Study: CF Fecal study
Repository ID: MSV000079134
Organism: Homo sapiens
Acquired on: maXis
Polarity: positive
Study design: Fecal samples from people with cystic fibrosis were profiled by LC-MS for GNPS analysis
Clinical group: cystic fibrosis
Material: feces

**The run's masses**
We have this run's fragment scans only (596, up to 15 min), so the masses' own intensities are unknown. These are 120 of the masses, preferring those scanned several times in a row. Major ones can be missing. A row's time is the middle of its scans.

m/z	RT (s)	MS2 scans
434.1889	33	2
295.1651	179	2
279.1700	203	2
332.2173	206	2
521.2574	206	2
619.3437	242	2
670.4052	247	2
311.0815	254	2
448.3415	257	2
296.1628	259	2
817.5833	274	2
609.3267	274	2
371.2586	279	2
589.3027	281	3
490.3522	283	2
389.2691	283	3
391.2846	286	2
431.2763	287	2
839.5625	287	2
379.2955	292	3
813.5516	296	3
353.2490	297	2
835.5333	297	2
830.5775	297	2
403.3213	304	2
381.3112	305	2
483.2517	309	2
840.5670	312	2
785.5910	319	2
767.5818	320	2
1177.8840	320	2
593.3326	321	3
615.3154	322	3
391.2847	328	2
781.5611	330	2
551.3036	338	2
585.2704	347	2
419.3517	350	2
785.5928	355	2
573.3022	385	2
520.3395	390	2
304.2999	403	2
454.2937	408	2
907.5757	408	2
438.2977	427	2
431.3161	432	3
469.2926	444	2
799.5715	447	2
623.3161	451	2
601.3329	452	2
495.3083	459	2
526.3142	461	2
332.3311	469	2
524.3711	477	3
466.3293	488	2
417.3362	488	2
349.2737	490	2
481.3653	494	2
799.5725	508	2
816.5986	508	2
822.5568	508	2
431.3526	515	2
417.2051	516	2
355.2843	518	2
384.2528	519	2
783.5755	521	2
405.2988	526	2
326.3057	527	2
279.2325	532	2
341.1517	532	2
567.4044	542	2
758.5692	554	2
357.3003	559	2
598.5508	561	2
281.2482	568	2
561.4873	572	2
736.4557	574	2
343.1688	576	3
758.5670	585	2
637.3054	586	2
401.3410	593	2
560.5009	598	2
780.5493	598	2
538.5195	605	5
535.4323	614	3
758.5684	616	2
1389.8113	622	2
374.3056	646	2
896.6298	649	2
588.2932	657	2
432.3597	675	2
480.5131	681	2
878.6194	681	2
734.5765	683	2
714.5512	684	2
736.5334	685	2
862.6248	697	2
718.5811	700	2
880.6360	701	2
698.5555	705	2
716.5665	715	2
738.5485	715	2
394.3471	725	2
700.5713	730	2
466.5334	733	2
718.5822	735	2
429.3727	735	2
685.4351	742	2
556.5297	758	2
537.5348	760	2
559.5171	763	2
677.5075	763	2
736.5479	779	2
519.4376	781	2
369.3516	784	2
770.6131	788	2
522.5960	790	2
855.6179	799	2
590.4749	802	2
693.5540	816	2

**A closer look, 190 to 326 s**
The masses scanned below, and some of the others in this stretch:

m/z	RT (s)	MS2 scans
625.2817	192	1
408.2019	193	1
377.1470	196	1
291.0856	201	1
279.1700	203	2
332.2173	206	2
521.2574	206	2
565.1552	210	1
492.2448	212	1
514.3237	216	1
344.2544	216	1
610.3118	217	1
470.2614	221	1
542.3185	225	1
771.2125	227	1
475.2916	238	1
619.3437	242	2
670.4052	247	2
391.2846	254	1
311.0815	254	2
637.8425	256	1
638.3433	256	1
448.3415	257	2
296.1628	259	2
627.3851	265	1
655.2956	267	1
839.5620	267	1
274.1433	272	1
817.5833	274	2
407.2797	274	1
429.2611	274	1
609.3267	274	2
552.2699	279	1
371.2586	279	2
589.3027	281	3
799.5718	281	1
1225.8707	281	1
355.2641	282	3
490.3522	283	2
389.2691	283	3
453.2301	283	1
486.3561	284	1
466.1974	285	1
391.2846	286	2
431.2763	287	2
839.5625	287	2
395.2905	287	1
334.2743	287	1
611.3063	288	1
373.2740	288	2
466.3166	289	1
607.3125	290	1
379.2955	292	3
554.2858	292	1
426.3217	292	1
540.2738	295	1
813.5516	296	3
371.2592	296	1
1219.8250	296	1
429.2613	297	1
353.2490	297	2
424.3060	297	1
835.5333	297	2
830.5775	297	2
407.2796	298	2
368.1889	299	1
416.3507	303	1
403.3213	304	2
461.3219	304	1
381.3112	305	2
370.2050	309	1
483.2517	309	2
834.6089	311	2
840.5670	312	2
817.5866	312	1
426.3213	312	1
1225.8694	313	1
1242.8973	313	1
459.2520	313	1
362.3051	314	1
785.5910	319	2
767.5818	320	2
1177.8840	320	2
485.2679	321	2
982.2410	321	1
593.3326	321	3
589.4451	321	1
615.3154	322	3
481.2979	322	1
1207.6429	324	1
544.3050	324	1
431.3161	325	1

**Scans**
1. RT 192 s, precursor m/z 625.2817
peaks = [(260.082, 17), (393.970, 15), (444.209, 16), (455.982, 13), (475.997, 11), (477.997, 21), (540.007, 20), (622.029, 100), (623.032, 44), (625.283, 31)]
No confident formula. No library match.

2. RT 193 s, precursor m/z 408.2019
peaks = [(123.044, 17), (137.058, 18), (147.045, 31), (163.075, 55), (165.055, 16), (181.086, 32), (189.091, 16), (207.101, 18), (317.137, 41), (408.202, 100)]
Tentative composition C21H30NO7+. Confidence 0.80.
Peak formulas, by exact mass:
- m/z 408.202 C21H30NO7+ precursor
- m/z 317.137 C18H21O5+ loss of C3H9NO2
- m/z 207.101 C12H15O3+
- m/z 189.091 C12H13O2+
- m/z 181.086 C10H13O3+
- m/z 165.055 C9H9O3+
- m/z 163.075 C10H11O2+
- m/z 147.045 C9H7O2+
- m/z 123.044 C7H7O2+

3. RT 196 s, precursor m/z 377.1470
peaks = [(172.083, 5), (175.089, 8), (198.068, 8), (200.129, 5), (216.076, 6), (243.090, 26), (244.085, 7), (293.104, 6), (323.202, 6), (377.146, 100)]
[M+H]+ of C17H20N4O6: Riboflavin, Cc1cc2nc3c(=O)[nH]c(=O)nc-3n(CC(O)C(O)C(O)CO)c2cc1C. Confidence 0.90. Class: Pteridines and derivatives.
Possible structures for C17H20N4O6 [M+H]+ (probability):
- Riboflavin, Cc1cc2nc3c(=O)[nH]c(=O)nc-3n(CC(O)C(O)C(O)CO)c2cc1C: 0.90
- none of these: 0.10
Peak formulas, by exact mass:
- m/z 377.146 C17H21N4O6+ precursor
- m/z 293.104 C16H13N4O2+
- m/z 244.085 C13H12N2O3+•
- m/z 243.090 C14H13NO3+•
- m/z 216.076 C11H10N3O2+
- m/z 198.068 C13H10O2+•

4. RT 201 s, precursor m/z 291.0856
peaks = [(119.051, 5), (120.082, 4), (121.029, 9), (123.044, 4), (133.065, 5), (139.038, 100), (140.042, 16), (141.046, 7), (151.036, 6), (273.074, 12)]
C15H15O6+; most likely C15H14O6 as [M+H]+. No structure assigned. Confidence 0.74.
Possible structures for C15H14O6 [M+H]+ (probability):
- epicatechin, Oc1cc(O)c2c(c1)OC(c1ccc(O)c(O)c1)C(O)C2: 0.15
- Robinetinidol, Oc1ccc2c(c1)OC(c1cc(O)c(O)c(O)c1)C(O)C2: 0.03
- none of these: 0.82
Peak formulas, by exact mass:
- m/z 273.074 C15H13O5+ loss of H2O
- m/z 139.038 C7H7O3+
- m/z 133.065 C9H9O+
- m/z 121.029 C7H5O2+

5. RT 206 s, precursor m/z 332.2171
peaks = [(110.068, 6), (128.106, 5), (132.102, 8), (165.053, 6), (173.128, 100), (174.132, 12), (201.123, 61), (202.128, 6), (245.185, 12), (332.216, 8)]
C15H30N3O5+; most likely C15H29N3O5 as [M+H]+. No structure assigned. Confidence 0.96. Class: Carboxylic acids and derivatives.
Possible structures for C15H29N3O5 [M+H]+ (probability):
- Ser-Leu-Leu, CC(C)CC(NC(=O)C(CC(C)C)NC(=O)C(N)CO)C(=O)O: 0.23
- Ser-Leu-Ile, CCC(C)C(NC(=O)C(CC(C)C)NC(=O)C(N)CO)C(=O)O: 0.09
- Ser-Ile-Leu, CCC(C)C(NC(=O)C(N)CO)C(=O)NC(CC(C)C)C(=O)O: 0.07
- Ser-Ile-Ile, CCC(C)C(NC(=O)C(NC(=O)C(N)CO)C(C)CC)C(=O)O: 0.05
- none of these: 0.56
Peak formulas, by exact mass:
- m/z 332.216 C15H30N3O5+ precursor
- m/z 245.185 C12H25N2O3+ loss of C3H5NO2
- m/z 201.123 C9H17N2O3+
- m/z 173.128 C8H17N2O2+
- m/z 132.102 C6H14NO2+
- m/z 128.106 C7H14NO+

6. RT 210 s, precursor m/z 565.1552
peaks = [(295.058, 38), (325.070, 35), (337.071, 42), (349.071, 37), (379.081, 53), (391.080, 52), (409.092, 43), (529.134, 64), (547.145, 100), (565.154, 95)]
[M+H]+ of C26H28O14: Isoschaftoside, O=c1cc(-c2ccc(O)cc2)oc2c(C3OC(CO)C(O)C(O)C3O)c(O)c(C3OCC(O)C(O)C3O)c(O)c12, or an isomer much like it. Confidence 0.92. Class: Flavonoids.
Possible structures for C26H28O14 [M+H]+ (probability):
- Isoschaftoside, O=c1cc(-c2ccc(O)cc2)oc2c(C3OC(CO)C(O)C(O)C3O)c(O)c(C3OCC(O)C(O)C3O)c(O)c12: 0.30
- Schaftoside, O=c1cc(-c2ccc(O)cc2)oc2c(C3OCC(O)C(O)C3O)c(O)c(C3OC(CO)C(O)C(O)C3O)c(O)c12: 0.27
- Apigenin 6-C-glucoside 8-C-arabinoside, O=c1cc(-c2ccc(O)cc2)oc2c(C3OC(CO)C(O)C3O)c(O)c(C3OC(CO)C(O)C(O)C3O)c(O)c12: 0.04
- O=c1c(C2OCC(O)C(O)C2O)c(-c2ccc(O)cc2)oc2cc(O)c(C3OC(CO)C(O)C(O)C3O)c(O)c12: 0.03
- none of these: 0.36
Peak formulas, by exact mass:
- m/z 565.154 C26H29O14+ precursor
- m/z 547.145 C26H27O13+ loss of H2O
- m/z 529.134 C26H25O12+ loss of 2 H2O
- m/z 337.071 C19H13O6+
- m/z 325.070 C18H13O6+
- m/z 295.058 C17H11O5+

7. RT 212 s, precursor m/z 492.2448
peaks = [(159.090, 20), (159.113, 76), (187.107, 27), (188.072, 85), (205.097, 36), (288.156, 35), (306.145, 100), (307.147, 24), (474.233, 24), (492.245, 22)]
C23H34N5O7+; most likely C23H33N5O7 as [M+H]+. No structure assigned. Confidence 0.94.
Possible structures for C23H33N5O7 [M+H]+ (probability):
- CC(C)C(NC(=O)C(N)CO)C(=O)NC(C(=O)NC(Cc1c[nH]c2ccccc12)C(=O)O)C(C)O (in silico): 0.21
- none of these: 0.79
Peak formulas, by exact mass:
- m/z 492.245 C23H34N5O7+ precursor
- m/z 474.233 C23H32N5O6+ loss of H2O
- m/z 306.145 C15H20N3O4+
- m/z 288.156 C12H22N3O5+
- m/z 205.097 C11H13N2O2+
- m/z 188.072 C11H10NO2+
- m/z 187.107 C8H15N2O3+
- m/z 159.113 C7H15N2O2+

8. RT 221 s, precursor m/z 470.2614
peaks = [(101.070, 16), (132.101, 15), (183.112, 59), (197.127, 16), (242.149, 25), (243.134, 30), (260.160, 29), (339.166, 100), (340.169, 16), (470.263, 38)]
C21H36N5O7+; most likely C21H35N5O7 as [M+H]+. No structure assigned. Confidence 0.96. Class: Polypeptides.
Possible structures for C21H35N5O7 [M+H]+ (probability):
- CC(C)CC(NC(=O)C(CCC(N)=O)NC(=O)C(NC(=O)C1CCC(=O)N1)C(C)C)C(=O)O (in silico): 0.12
- CCC(C)C(NC(=O)C(CCC(N)=O)NC(=O)C(NC(=O)C1CCC(=O)N1)C(C)C)C(=O)O (in silico): 0.07
- none of these: 0.81
Peak formulas, by exact mass:
- m/z 470.263 C21H36N5O7+ precursor
- m/z 339.166 C15H23N4O5+
- m/z 260.160 C11H22N3O4+
- m/z 243.134 C11H19N2O4+
- m/z 242.149 C11H20N3O3+
- m/z 183.112 C9H15N2O2+
- m/z 132.101 C6H14NO2+
- m/z 101.070 C4H9N2O+

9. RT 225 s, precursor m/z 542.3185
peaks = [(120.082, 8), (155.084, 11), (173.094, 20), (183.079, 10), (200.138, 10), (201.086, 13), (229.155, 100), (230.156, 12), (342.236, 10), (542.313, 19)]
C25H44N5O8+; most likely C25H43N5O8 as [M+H]+. No structure assigned. Confidence 0.94. Class: Polypeptides.
Peak formulas, by exact mass:
- m/z 542.313 C25H44N5O8+ precursor
- m/z 342.236 C12H32N5O6+
- m/z 229.155 C11H21N2O3+
- m/z 201.086 C6H11N5O3+•
- m/z 173.094 C10H11N3+•

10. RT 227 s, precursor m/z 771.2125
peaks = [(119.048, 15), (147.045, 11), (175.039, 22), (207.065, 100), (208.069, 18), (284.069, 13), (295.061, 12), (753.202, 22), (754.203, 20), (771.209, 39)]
Ion formula C37H39O18+; adduct and structure open. Confidence 0.99.
Peak formulas, by exact mass:
- m/z 771.209 C37H39O18+ precursor
- m/z 753.202 C37H37O17+ loss of H2O
- m/z 295.061 C17H11O5+
- m/z 284.069 C16H12O5+•
- m/z 207.065 C11H11O4+
- m/z 175.039 C10H7O3+
- m/z 147.045 C9H7O2+

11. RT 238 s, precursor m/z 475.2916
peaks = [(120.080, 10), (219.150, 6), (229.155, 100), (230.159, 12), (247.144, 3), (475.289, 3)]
Ion formula C25H39N4O5+; adduct and structure open. Confidence 1.00.
Peak formulas, by exact mass:
- m/z 475.289 C25H39N4O5+ precursor
- m/z 229.155 C11H21N2O3+
- m/z 219.150 C13H19N2O+
- m/z 120.080 C8H10N+

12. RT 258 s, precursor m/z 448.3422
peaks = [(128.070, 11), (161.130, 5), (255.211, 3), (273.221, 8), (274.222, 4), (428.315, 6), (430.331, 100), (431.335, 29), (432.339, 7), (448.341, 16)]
Ion formula C27H46NO4+; adduct and structure open. Confidence 1.00. Class: Steroids and steroid derivatives.
Peak formulas, by exact mass:
- m/z 448.341 C27H46NO4+ precursor
- m/z 430.331 C27H44NO3+ loss of H2O
- m/z 273.221 C19H29O+
- m/z 128.070 C6H10NO2+

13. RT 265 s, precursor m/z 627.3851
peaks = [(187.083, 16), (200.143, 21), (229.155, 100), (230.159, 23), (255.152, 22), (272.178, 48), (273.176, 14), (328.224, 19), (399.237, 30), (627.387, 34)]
C33H51N6O6+; most likely C33H50N6O6 as [M+H]+. No structure assigned. Confidence 0.95. Class: Polypeptides.
Peak formulas, by exact mass:
- m/z 627.387 C33H51N6O6+ precursor
- m/z 328.224 C16H30N3O4+
- m/z 272.178 C18H24O2+•
- m/z 229.155 C11H21N2O3+
- m/z 200.143 C14H18N+
- m/z 187.083 C6H11N4O3+

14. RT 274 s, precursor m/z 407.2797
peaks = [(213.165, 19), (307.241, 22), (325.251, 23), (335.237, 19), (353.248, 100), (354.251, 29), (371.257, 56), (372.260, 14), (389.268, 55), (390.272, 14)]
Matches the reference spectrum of 3-alpha-7-beta-12-keto. Formula C24H38O5, ion [M+H]+, structure C(CC(C)C1CCC2C3C(O)CC4CC(O)CCC4(C)C3CC(=O)C12C)C(=O)O. Belongs to Lipids and lipid-like molecules > Steroids and steroid derivatives.
Peak formulas, by exact mass:
- m/z 389.268 C24H37O4+ loss of H2O
- m/z 371.257 C24H35O3+ loss of 2 H2O
- m/z 353.248 C24H33O2+ loss of 3 H2O
- m/z 335.237 C24H31O+
- m/z 325.251 C23H33O+
- m/z 307.241 C23H31+
- m/z 213.165 C16H21+

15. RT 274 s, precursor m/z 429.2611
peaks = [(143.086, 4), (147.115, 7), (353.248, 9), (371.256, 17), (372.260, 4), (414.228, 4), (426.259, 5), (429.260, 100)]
Comes out with scan 14, and the two masses fit one molecule, C24H38O5, as [M+H]+ there and [M+Na]+ here. That would make the ion C24H38NaO5+.
Peak formulas, by exact mass:
- m/z 429.260 C24H38NaO5+ precursor
- m/z 353.248 C24H33O2+
- m/z 143.086 C11H11+

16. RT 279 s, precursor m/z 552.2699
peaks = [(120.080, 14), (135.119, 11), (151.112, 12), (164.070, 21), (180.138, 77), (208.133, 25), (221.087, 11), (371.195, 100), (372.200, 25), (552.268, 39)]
Low-mass fragments fit 120.080 C8H10N+. No confident formula. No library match.

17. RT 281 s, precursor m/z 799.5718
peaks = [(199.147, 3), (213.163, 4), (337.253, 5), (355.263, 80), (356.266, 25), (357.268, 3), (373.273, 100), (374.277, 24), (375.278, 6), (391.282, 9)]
Ion formula C48H79O9+; adduct and structure open. Another ion of the same compound would help confirm this. Confidence 0.95.
Peak formulas, by exact mass:
- m/z 373.273 C24H37O3+
- m/z 355.263 C24H35O2+
- m/z 337.253 C24H33O+

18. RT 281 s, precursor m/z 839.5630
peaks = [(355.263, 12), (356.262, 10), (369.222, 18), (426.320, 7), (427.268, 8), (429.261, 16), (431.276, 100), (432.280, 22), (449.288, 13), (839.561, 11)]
Ion formula C48H80NaO10+; adduct and structure open. Confidence 1.00. Class: Steroids and steroid derivatives.
Peak formulas, by exact mass:
- m/z 839.561 C48H80NaO10+ precursor
- m/z 431.276 C24H40NaO5+
- m/z 369.222 C27H29O+
- m/z 355.263 C24H35O2+

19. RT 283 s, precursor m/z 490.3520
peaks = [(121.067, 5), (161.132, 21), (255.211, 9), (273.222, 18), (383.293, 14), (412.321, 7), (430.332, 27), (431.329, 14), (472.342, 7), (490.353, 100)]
C29H48NO5+; most likely C29H47NO5 as [M+H]+. No structure assigned. Confidence 0.91. Class: Steroids and steroid derivatives.
Possible structures for C29H47NO5 [M+H]+ (probability):
- CC(=O)OC1CC(CO)CNC12OC1CC3C4CCC5CC(O)CCC5(C)C4CCC3(C)C1C2C (in silico): 0.15
- CC(=O)OC1CCC2(C)C(CCC3C2CCC2(C)C3CC3OC4(NCC(CO)CC4O)C(C)C32)C1 (in silico): 0.03
- none of these: 0.82
Peak formulas, by exact mass:
- m/z 490.353 C29H48NO5+ precursor
- m/z 472.342 C29H46NO4+ loss of H2O
- m/z 430.332 C27H44NO3+ loss of C2H4O2
- m/z 412.321 C27H42NO2+ loss of C2H6O3
- m/z 383.293 C26H39O2+
- m/z 273.222 C19H29O+
- m/z 255.211 C19H27+
- m/z 161.132 C12H17+

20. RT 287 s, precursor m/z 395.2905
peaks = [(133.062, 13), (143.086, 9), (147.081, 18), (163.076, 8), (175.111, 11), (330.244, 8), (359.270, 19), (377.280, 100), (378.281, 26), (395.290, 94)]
Tentative composition C22H39N2O4+. Another ion of the same compound would help confirm this. Confidence 0.79.
Peak formulas, by exact mass:
- m/z 395.290 C22H39N2O4+ precursor
- m/z 377.280 C22H37N2O3+ loss of H2O
- m/z 359.270 C22H35N2O2+ loss of 2 H2O
- m/z 330.244 C21H32NO2+
- m/z 175.111 C12H15O+
- m/z 147.081 C10H11O+
- m/z 143.086 C11H11+

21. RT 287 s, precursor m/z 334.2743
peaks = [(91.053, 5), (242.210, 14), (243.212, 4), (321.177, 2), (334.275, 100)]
C21H36NO2+; most likely C21H36NO2 as [M]+. No structure assigned. This scan alone may not settle the call. Confidence 0.77.
Possible structures for C21H36NO2 [M]+ (probability):
- C[N+](C)(CCCCCCCCCCCC(=O)O)Cc1ccccc1 (in silico): 0.12
- benzyl-(2-decoxy-2-oxoethyl)-dimethylazanium, CCCCCCCCCCOC(=O)C[N+](C)(C)Cc1ccccc1: 0.06
- none of these: 0.82
Peak formulas, by exact mass:
- m/z 334.275 C21H36NO2+ precursor
- m/z 242.210 C14H28NO2+ loss of C7H8

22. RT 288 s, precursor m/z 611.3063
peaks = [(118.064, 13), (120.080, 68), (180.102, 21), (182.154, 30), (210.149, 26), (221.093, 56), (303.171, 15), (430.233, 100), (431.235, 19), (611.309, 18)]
Low-mass fragments fit 120.080 C8H10N+, 118.064 C8H8N+. Possible markers: 120.080 (phenylalanine immonium). No confident formula. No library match.

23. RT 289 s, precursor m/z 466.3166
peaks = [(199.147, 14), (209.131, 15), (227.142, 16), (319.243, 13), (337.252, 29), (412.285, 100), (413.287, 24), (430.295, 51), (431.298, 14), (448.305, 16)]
Neutral formula C26H43NO6 ([M+H]+); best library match glycocholic acid, SMILES C(C)(CCC(=O)NCC(=O)O)C1CCC2C3C(O)CC4CC(O)CCC4(C)C3CC(O)C12C. Belongs to Steroids and steroid derivatives.
Peak formulas, by exact mass:
- m/z 448.305 C26H42NO5+ loss of H2O
- m/z 430.295 C26H40NO4+ loss of 2 H2O
- m/z 412.285 C26H38NO3+ loss of 3 H2O
- m/z 337.252 C24H33O+
- m/z 319.243 C24H31+
- m/z 199.147 C15H19+

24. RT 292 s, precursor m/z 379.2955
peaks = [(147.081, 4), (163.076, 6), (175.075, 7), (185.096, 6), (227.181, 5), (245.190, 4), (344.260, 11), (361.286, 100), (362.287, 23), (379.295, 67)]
C22H39N2O3+; most likely C22H38N2O3 as [M+H]+. No structure assigned. Confidence 0.79.
Peak formulas, by exact mass:
- m/z 379.295 C22H39N2O3+ precursor
- m/z 361.286 C22H37N2O2+ loss of H2O
- m/z 185.096 C13H13O+
- m/z 175.075 C11H11O2+
- m/z 163.076 C10H11O2+
- m/z 147.081 C10H11O+

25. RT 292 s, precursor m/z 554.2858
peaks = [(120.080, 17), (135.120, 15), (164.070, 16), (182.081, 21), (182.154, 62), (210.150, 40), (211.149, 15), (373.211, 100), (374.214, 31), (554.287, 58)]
Tentative composition C30H40N3O7+. Confidence 0.70.
Peak formulas, by exact mass:
- m/z 554.287 C30H40N3O7+ precursor
- m/z 373.211 C21H29N2O4+
- m/z 210.150 C12H20NO2+
- m/z 182.154 C11H20NO+
- m/z 182.081 C9H12NO3+
- m/z 164.070 C9H10NO2+
- m/z 120.080 C8H10N+

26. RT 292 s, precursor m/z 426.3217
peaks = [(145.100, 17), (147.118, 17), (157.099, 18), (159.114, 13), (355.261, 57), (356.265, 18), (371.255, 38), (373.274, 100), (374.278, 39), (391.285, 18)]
[M+NH4]+ of C24H40O5; probably cholic acid, CC(CCC(=O)O)C1CCC2C3C(O)CC4CC(O)CCC4(C)C3CC(O)C12C or a near isomer. Confidence 0.76. Class: Steroids and steroid derivatives. This scan alone may not settle the call.
Possible structures for C24H40O5 [M+NH4]+ (probability):
- cholic acid, CC(CCC(=O)O)C1CCC2C3C(O)CC4CC(O)CCC4(C)C3CC(O)C12C: 0.20
- Muricholic acid, CC(CCC(=O)O)C1CCC2C3C(O)C(O)C4CC(O)CCC4(C)C3CCC12C: 0.09
- 1,3,12-Trihydroxycholan-24-oic acid, CC(CCC(=O)O)C1CCC2C3CCC4CC(O)CC(O)C4(C)C3CC(O)C12C: 0.03
- 6a,12a-Dihydroxylithocholic acid, CC(CCC(=O)O)C1CCC2C3CC(O)C4CC(O)CCC4(C)C3CC(O)C12C: 0.03
- none of these: 0.65
Peak formulas, by exact mass:
- m/z 391.285 C24H39O4+ loss of H2O + NH3
- m/z 373.274 C24H37O3+ loss of 2 H2O + NH3
- m/z 355.261 C24H35O2+
- m/z 145.100 C11H13+

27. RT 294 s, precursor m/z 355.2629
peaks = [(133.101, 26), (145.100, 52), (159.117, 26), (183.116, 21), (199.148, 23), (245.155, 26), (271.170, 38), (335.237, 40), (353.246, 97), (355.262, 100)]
Ion formula C24H35O2+; adduct and structure open. Confidence 0.98. Class: Steroids and steroid derivatives. This scan alone may not settle the call.
Possible structures for C24H38O4 [M+H-2H2O]+ (probability):
- Apocholic acid, CC(CCC(=O)O)C1CCC2=C3CCC4CC(O)CCC4(C)C3CC(O)C21C: 0.13
- 7alpha-hydroxy-3-oxo-5beta-cholan-24-oate, CC(CCC(=O)O)C1CCC2C3C(O)CC4CC(=O)CCC4(C)C3CCC12C: 0.05
- 7alpha,12alpha-Dihydroxy-5beta-chol-3-en-24-oic Acid, CC(CCC(=O)O)C1CCC2C3C(O)CC4C=CCCC4(C)C3CC(O)C12C: 0.05
- none of these: 0.77
Peak formulas, by exact mass:
- m/z 355.262 C24H35O2+ precursor
- m/z 271.170 C18H23O2+ loss of C6H12
- m/z 199.148 C15H19+
- m/z 183.116 C14H15+
- m/z 159.117 C12H15+
- m/z 145.100 C11H13+
- m/z 133.101 C10H13+

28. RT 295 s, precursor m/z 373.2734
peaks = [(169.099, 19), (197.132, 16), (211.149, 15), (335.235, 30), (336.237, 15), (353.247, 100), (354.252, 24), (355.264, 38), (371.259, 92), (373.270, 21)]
Elutes with scan 26, and together they fit one molecule, C24H40O5, as [M+NH4]+ there and [M+H-2H2O]+ here. That would make the ion C24H37O3+.

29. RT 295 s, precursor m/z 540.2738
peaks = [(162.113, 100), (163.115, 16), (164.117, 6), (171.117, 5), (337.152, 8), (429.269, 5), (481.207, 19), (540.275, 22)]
Low-mass fragments fit 171.117 C13H15+, 162.113 C7H16NO3+. No confident formula. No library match.

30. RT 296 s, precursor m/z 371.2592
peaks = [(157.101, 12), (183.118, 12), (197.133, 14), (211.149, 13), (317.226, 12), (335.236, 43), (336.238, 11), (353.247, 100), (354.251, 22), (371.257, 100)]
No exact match. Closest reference: 1beta-Hydroxycholic acid, CC(CCC(=O)O)C1CCC2C3C(O)CC4CC(O)CC(O)C4(C)C3CC(O)C12C ([M+H-2H2O]+ 389.2686), shifted by -18.0106 (-H2O). 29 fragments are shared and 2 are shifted. Ion formula C24H35O3+. The scaffold is a hypothesis.
Peak formulas, by exact mass:
- m/z 371.257 C24H35O3+ precursor
- m/z 353.247 C24H33O2+ loss of H2O
- m/z 335.236 C24H31O+ loss of 2 H2O
- m/z 317.226 C24H29+ loss of 3 H2O
- m/z 211.149 C16H19+
- m/z 197.133 C15H17+
- m/z 157.101 C12H13+

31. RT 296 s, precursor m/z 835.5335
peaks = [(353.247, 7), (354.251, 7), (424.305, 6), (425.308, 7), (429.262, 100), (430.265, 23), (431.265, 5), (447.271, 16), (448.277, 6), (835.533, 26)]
Ion formula C48H76NaO10+; adduct and structure open. Confidence 0.97. Class: Steroids and steroid derivatives.

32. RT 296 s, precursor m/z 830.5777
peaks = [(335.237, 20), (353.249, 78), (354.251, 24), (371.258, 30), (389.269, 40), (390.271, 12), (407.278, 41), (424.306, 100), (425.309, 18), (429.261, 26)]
Ion formula C48H80NO10+; adduct and structure open. Another ion of the same compound would help confirm this. Confidence 0.93.
Peak formulas, by exact mass:
- m/z 424.306 C24H42NO5+
- m/z 407.278 C24H39O5+
- m/z 389.269 C24H37O4+
- m/z 371.258 C24H35O3+
- m/z 353.249 C24H33O2+
- m/z 335.237 C24H31O+

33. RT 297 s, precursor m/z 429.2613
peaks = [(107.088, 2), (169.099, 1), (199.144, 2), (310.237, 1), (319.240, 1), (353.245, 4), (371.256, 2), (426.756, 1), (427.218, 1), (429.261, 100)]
Ion formula C24H38NaO5+; adduct and structure open.

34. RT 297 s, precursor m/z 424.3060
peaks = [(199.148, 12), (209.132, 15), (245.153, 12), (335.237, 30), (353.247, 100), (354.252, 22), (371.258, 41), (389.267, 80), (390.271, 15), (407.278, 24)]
[M+NH4]+ of C24H38O5; best candidate, uncertain: 7-Ketodeoxycholic acid, CC(CCC(=O)O)C1CCC2C3C(=O)CC4CC(O)CCC4(C)C3CC(O)C12C. Confidence 0.64. Class: Steroids and steroid derivatives.
Possible structures for C24H38O5 [M+NH4]+ (probability):
- 7-Ketodeoxycholic acid, CC(CCC(=O)O)C1CCC2C3C(=O)CC4CC(O)CCC4(C)C3CC(O)C12C: 0.64
- none of these: 0.36
Peak formulas, by exact mass:
- m/z 407.278 C24H39O5+ loss of NH3
- m/z 389.267 C24H37O4+ loss of H2O + NH3
- m/z 371.258 C24H35O3+ loss of 2 H2O + NH3
- m/z 353.247 C24H33O2+
- m/z 335.237 C24H31O+
- m/z 209.132 C16H17+
- m/z 199.148 C15H19+

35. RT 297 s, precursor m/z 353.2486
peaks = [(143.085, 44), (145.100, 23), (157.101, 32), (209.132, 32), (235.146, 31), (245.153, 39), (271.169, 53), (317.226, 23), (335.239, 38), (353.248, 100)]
Ion formula C24H33O2+; adduct and structure open. Confidence 1.00. Class: Steroids and steroid derivatives.
Peak formulas, by exact mass:
- m/z 353.248 C24H33O2+ precursor
- m/z 317.226 C24H29+ loss of 2 H2O
- m/z 271.169 C18H23O2+ loss of C6H10
- m/z 245.153 C16H21O2+
- m/z 209.132 C16H17+
- m/z 157.101 C12H13+
- m/z 143.085 C11H11+

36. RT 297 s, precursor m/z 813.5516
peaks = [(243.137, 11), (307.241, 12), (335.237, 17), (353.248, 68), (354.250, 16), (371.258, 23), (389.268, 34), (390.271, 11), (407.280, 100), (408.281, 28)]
Appears at about the same time as scan 34, and the two masses fit one molecule, C24H38O5, as [M+NH4]+ there and [2M+H]+ here. That would make the ion C48H77O10+.
Peak formulas, by exact mass:
- m/z 407.280 C24H39O5+
- m/z 389.268 C24H37O4+
- m/z 371.258 C24H35O3+
- m/z 353.248 C24H33O2+
- m/z 335.237 C24H31O+
- m/z 307.241 C23H31+
- m/z 243.137 C16H19O2+

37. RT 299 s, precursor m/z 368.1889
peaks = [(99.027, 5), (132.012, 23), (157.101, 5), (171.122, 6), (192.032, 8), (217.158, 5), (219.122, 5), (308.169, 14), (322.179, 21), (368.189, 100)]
C19H30NO4S+; most likely C19H29NO4S as [M+H]+. No structure assigned. This scan alone may not settle the call. Confidence 0.76.
Possible structures (probability):
- Propargite, C#CCOS(=O)OC1CCCCC1Oc1ccc(C(C)(C)C)cc1 as [M+NH4]+: 0.17
- COC(=O)C1CCN(S(=O)(=O)c2c(C)cc(C(C)(C)C)cc2C)CC1 as [M+H]+: 0.03
- none of these: 0.80
Peak formulas, by exact mass:
- m/z 368.189 C19H30NO4S+ precursor
- m/z 308.169 C17H26NO2S+ loss of C2H4O2
- m/z 217.158 C15H21O+
- m/z 192.032 C6H10NO4S+
- m/z 157.101 C12H13+
- m/z 132.012 C4H6NO2S+
- m/z 99.027 C5H7S+

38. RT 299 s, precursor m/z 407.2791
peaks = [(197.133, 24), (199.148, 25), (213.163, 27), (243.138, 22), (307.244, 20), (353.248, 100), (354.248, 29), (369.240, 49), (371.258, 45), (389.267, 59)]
Comes out with scan 34, and together they fit one molecule, C24H38O5, as [M+NH4]+ there and [M+H]+ here. So this ion is probably C24H39O5+.

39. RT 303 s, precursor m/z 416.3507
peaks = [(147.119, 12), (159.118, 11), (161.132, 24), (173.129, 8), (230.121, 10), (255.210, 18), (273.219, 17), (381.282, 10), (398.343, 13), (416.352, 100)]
[M+H]+ of C27H45NO2; probably Tomatidine, CC1CCC2(NC1)OC1CC3C4CCC5CC(O)CCC5(C)C4CCC3(C)C1C2C or a near isomer.

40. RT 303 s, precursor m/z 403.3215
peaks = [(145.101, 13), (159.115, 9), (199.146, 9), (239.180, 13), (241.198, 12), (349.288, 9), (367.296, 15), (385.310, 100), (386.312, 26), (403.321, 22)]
Ion formula C26H43O3+; adduct and structure open. This scan alone may not settle the call. Confidence 0.96.
Possible structures for C26H46O5 [M+H-2H2O]+ (probability):
- CC(CCC(O)CCO)C1CCC2C3C(O)CC4CC(O)CCC4(C)C3CC(O)C12C: 0.14
- none of these: 0.86
Peak formulas, by exact mass:
- m/z 403.321 C26H43O3+ precursor
- m/z 385.310 C26H41O2+ loss of H2O
- m/z 349.288 C26H37+ loss of 3 H2O
- m/z 145.101 C11H13+

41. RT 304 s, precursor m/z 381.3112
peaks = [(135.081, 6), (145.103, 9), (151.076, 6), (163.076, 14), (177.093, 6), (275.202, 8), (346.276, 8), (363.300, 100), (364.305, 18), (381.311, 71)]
Tentative composition C22H41N2O3+. Confidence 0.80.
Peak formulas, by exact mass:
- m/z 381.311 C22H41N2O3+ precursor
- m/z 363.300 C22H39N2O2+ loss of H2O
- m/z 346.276 C22H36NO2+ loss of H2O + NH3
- m/z 163.076 C10H11O2+
- m/z 135.081 C9H11O+

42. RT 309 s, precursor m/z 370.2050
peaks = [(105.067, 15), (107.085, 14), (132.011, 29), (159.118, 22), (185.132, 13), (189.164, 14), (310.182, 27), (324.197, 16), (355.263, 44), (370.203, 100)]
C19H32NO4S+; most likely C19H31NO4S as [M+H]+. No structure assigned. This scan alone may not settle the call. Confidence 0.85.
Peak formulas, by exact mass:
- m/z 370.203 C19H32NO4S+ precursor
- m/z 310.182 C17H28NO2S+ loss of C2H4O2
- m/z 189.164 C14H21+
- m/z 185.132 C14H17+
- m/z 159.118 C12H15+
- m/z 132.011 C4H6NO2S+
- m/z 107.085 C8H11+

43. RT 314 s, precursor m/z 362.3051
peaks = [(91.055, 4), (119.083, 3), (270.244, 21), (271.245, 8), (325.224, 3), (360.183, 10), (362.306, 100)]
C23H40NO2+; most likely C23H40NO2 as [M]+. No structure assigned. This scan alone may not settle the call. Confidence 0.90.
Possible structures for C23H40NO2 [M]+ (probability):
- C[N+](C)(CCCCCCCCCCCCCC(=O)O)Cc1ccccc1: 0.41
- Benzyl-(1-ethoxycarbonyl-undecyl)-dimethyl-ammonium, CCCCCCCCCCC(C(=O)OCC)[N+](C)(C)Cc1ccccc1: 0.12
- none of these: 0.47
Peak formulas, by exact mass:
- m/z 362.306 C23H40NO2+ precursor
- m/z 270.244 C16H32NO2+ loss of C7H8
- m/z 91.055 C7H7+

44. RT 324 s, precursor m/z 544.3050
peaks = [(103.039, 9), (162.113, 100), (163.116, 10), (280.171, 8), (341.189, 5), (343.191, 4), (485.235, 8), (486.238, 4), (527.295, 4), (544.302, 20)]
Low-mass fragments fit 162.113 C7H16NO3+, 103.039 C4H7O3+. No confident formula. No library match.

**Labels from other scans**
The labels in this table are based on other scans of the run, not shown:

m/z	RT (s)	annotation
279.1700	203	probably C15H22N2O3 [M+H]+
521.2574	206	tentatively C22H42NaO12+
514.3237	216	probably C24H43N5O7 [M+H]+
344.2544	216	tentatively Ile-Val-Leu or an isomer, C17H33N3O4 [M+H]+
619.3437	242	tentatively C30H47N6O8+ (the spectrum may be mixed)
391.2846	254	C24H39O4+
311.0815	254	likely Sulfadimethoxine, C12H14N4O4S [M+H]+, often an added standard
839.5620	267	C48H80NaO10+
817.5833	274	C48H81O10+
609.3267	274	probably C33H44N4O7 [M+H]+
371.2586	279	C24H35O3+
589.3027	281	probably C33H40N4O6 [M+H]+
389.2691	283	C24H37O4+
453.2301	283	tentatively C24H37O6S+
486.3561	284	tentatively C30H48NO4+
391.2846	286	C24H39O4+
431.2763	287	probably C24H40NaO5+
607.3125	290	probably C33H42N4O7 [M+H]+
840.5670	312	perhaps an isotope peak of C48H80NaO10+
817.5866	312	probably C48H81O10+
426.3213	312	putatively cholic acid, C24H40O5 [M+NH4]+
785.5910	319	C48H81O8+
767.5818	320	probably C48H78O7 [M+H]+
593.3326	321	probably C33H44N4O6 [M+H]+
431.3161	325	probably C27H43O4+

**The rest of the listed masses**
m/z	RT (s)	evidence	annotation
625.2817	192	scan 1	unknown
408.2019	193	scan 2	tentatively C21H30NO7+
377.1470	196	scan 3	Riboflavin, C17H20N4O6 [M+H]+
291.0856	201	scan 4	probably C15H14O6 [M+H]+
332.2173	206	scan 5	probably C15H29N3O5 [M+H]+
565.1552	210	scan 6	Isoschaftoside or an isomer, C26H28O14 [M+H]+
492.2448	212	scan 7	probably C23H33N5O7 [M+H]+
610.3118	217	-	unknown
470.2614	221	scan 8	probably C21H35N5O7 [M+H]+
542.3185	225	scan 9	probably C25H43N5O8 [M+H]+
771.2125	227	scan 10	C37H39O18+
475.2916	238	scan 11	C25H39N4O5+
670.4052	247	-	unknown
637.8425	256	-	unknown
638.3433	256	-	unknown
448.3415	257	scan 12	C27H46NO4+
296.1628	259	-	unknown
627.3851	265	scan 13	probably C33H50N6O6 [M+H]+
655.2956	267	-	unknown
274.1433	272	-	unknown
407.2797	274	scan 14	putatively 3-alpha-7-beta-12-keto, C24H38O5 [M+H]+
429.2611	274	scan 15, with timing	probably [M+Na]+ of the molecule that gives 407.2797 (putatively 3-alpha-7-beta-12-keto)
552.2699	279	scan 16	unknown
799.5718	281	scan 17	probably C48H79O9+
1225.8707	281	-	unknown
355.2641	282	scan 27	probably C24H35O2+
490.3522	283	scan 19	probably C29H47NO5 [M+H]+
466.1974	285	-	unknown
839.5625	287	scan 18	C48H80NaO10+
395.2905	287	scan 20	tentatively C22H39N2O4+
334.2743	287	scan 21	probably C21H36NO2 [M]+
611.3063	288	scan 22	unknown
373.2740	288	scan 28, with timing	probably [M+H-2H2O]+ of the molecule that gives 426.3217 (likely cholic acid or an isomer)
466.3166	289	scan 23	putatively glycocholic acid, C26H43NO6 [M+H]+
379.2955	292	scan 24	probably C22H38N2O3 [M+H]+
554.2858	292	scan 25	tentatively C30H40N3O7+
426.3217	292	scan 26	likely cholic acid or an isomer, C24H40O5 [M+NH4]+
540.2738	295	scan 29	unknown
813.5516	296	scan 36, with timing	probably [2M+H]+ of the molecule that gives 424.3060 (tentatively 7-Ketodeoxycholic acid)
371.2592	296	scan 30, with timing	probably [M+H-2H2O]+ of the molecule that gives 424.3060 (tentatively 7-Ketodeoxycholic acid)
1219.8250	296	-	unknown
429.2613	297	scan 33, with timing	probably [M+Na]+ of the molecule that gives 424.3060 (tentatively 7-Ketodeoxycholic acid)
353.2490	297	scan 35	C24H33O2+
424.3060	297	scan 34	tentatively 7-Ketodeoxycholic acid, C24H38O5 [M+NH4]+
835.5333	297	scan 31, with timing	probably [2M+Na]+ of the molecule that gives 424.3060 (tentatively 7-Ketodeoxycholic acid)
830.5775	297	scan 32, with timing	probably [2M+NH4]+ of the molecule that gives 424.3060 (tentatively 7-Ketodeoxycholic acid)
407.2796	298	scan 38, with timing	probably [M+H]+ of the molecule that gives 424.3060 (tentatively 7-Ketodeoxycholic acid)
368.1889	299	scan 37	probably C19H29NO4S [M+H]+
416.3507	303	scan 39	likely Tomatidine or an isomer, C27H45NO2 [M+H]+
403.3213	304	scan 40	probably C26H43O3+
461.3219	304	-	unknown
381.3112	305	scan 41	tentatively C22H41N2O3+
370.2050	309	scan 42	probably C19H31NO4S [M+H]+
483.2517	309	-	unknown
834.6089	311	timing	probably [2M+NH4]+ of the molecule that gives 426.3213 (putatively cholic acid)
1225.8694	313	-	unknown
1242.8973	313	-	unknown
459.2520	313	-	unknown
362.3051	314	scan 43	probably C23H40NO2 [M]+
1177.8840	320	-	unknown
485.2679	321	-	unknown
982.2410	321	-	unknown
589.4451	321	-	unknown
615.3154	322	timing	probably [M+Na]+ of the molecule that gives 593.3326 (C33H44N4O6)
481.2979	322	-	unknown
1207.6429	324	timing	probably [2M+Na]+ of the molecule that gives 593.3326 (C33H44N4O6)
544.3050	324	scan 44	unknown

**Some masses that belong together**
- At 274 s, 2 masses probably come from one molecule, putatively 3-alpha-7-beta-12-keto (C24H38O5): 407.2797 [M+H]+ and 429.2611 [M+Na]+.
- At 292 s, 2 masses probably come from one molecule, likely cholic acid or an isomer (C24H40O5): 426.3217 [M+NH4]+ and 373.2740 [M+H-2H2O]+.
- At 297 s, 7 masses probably come from one molecule, tentatively 7-Ketodeoxycholic acid (C24H38O5): 424.3060 [M+NH4]+, 407.2796 [M+H]+, 429.2613 [M+Na]+, 371.2592 [M+H-2H2O]+, 813.5516 [2M+H]+, 835.5333 [2M+Na]+ and 830.5775 [2M+NH4]+.
- At 312 s, 2 masses probably come from one molecule, putatively cholic acid (C24H40O5): 426.3213 [M+NH4]+ and 834.6089 [2M+NH4]+.
- At 321 s, 3 masses probably come from one molecule, C33H44N4O6: 593.3326 [M+H]+, 615.3154 [M+Na]+ and 1207.6429 [2M+Na]+.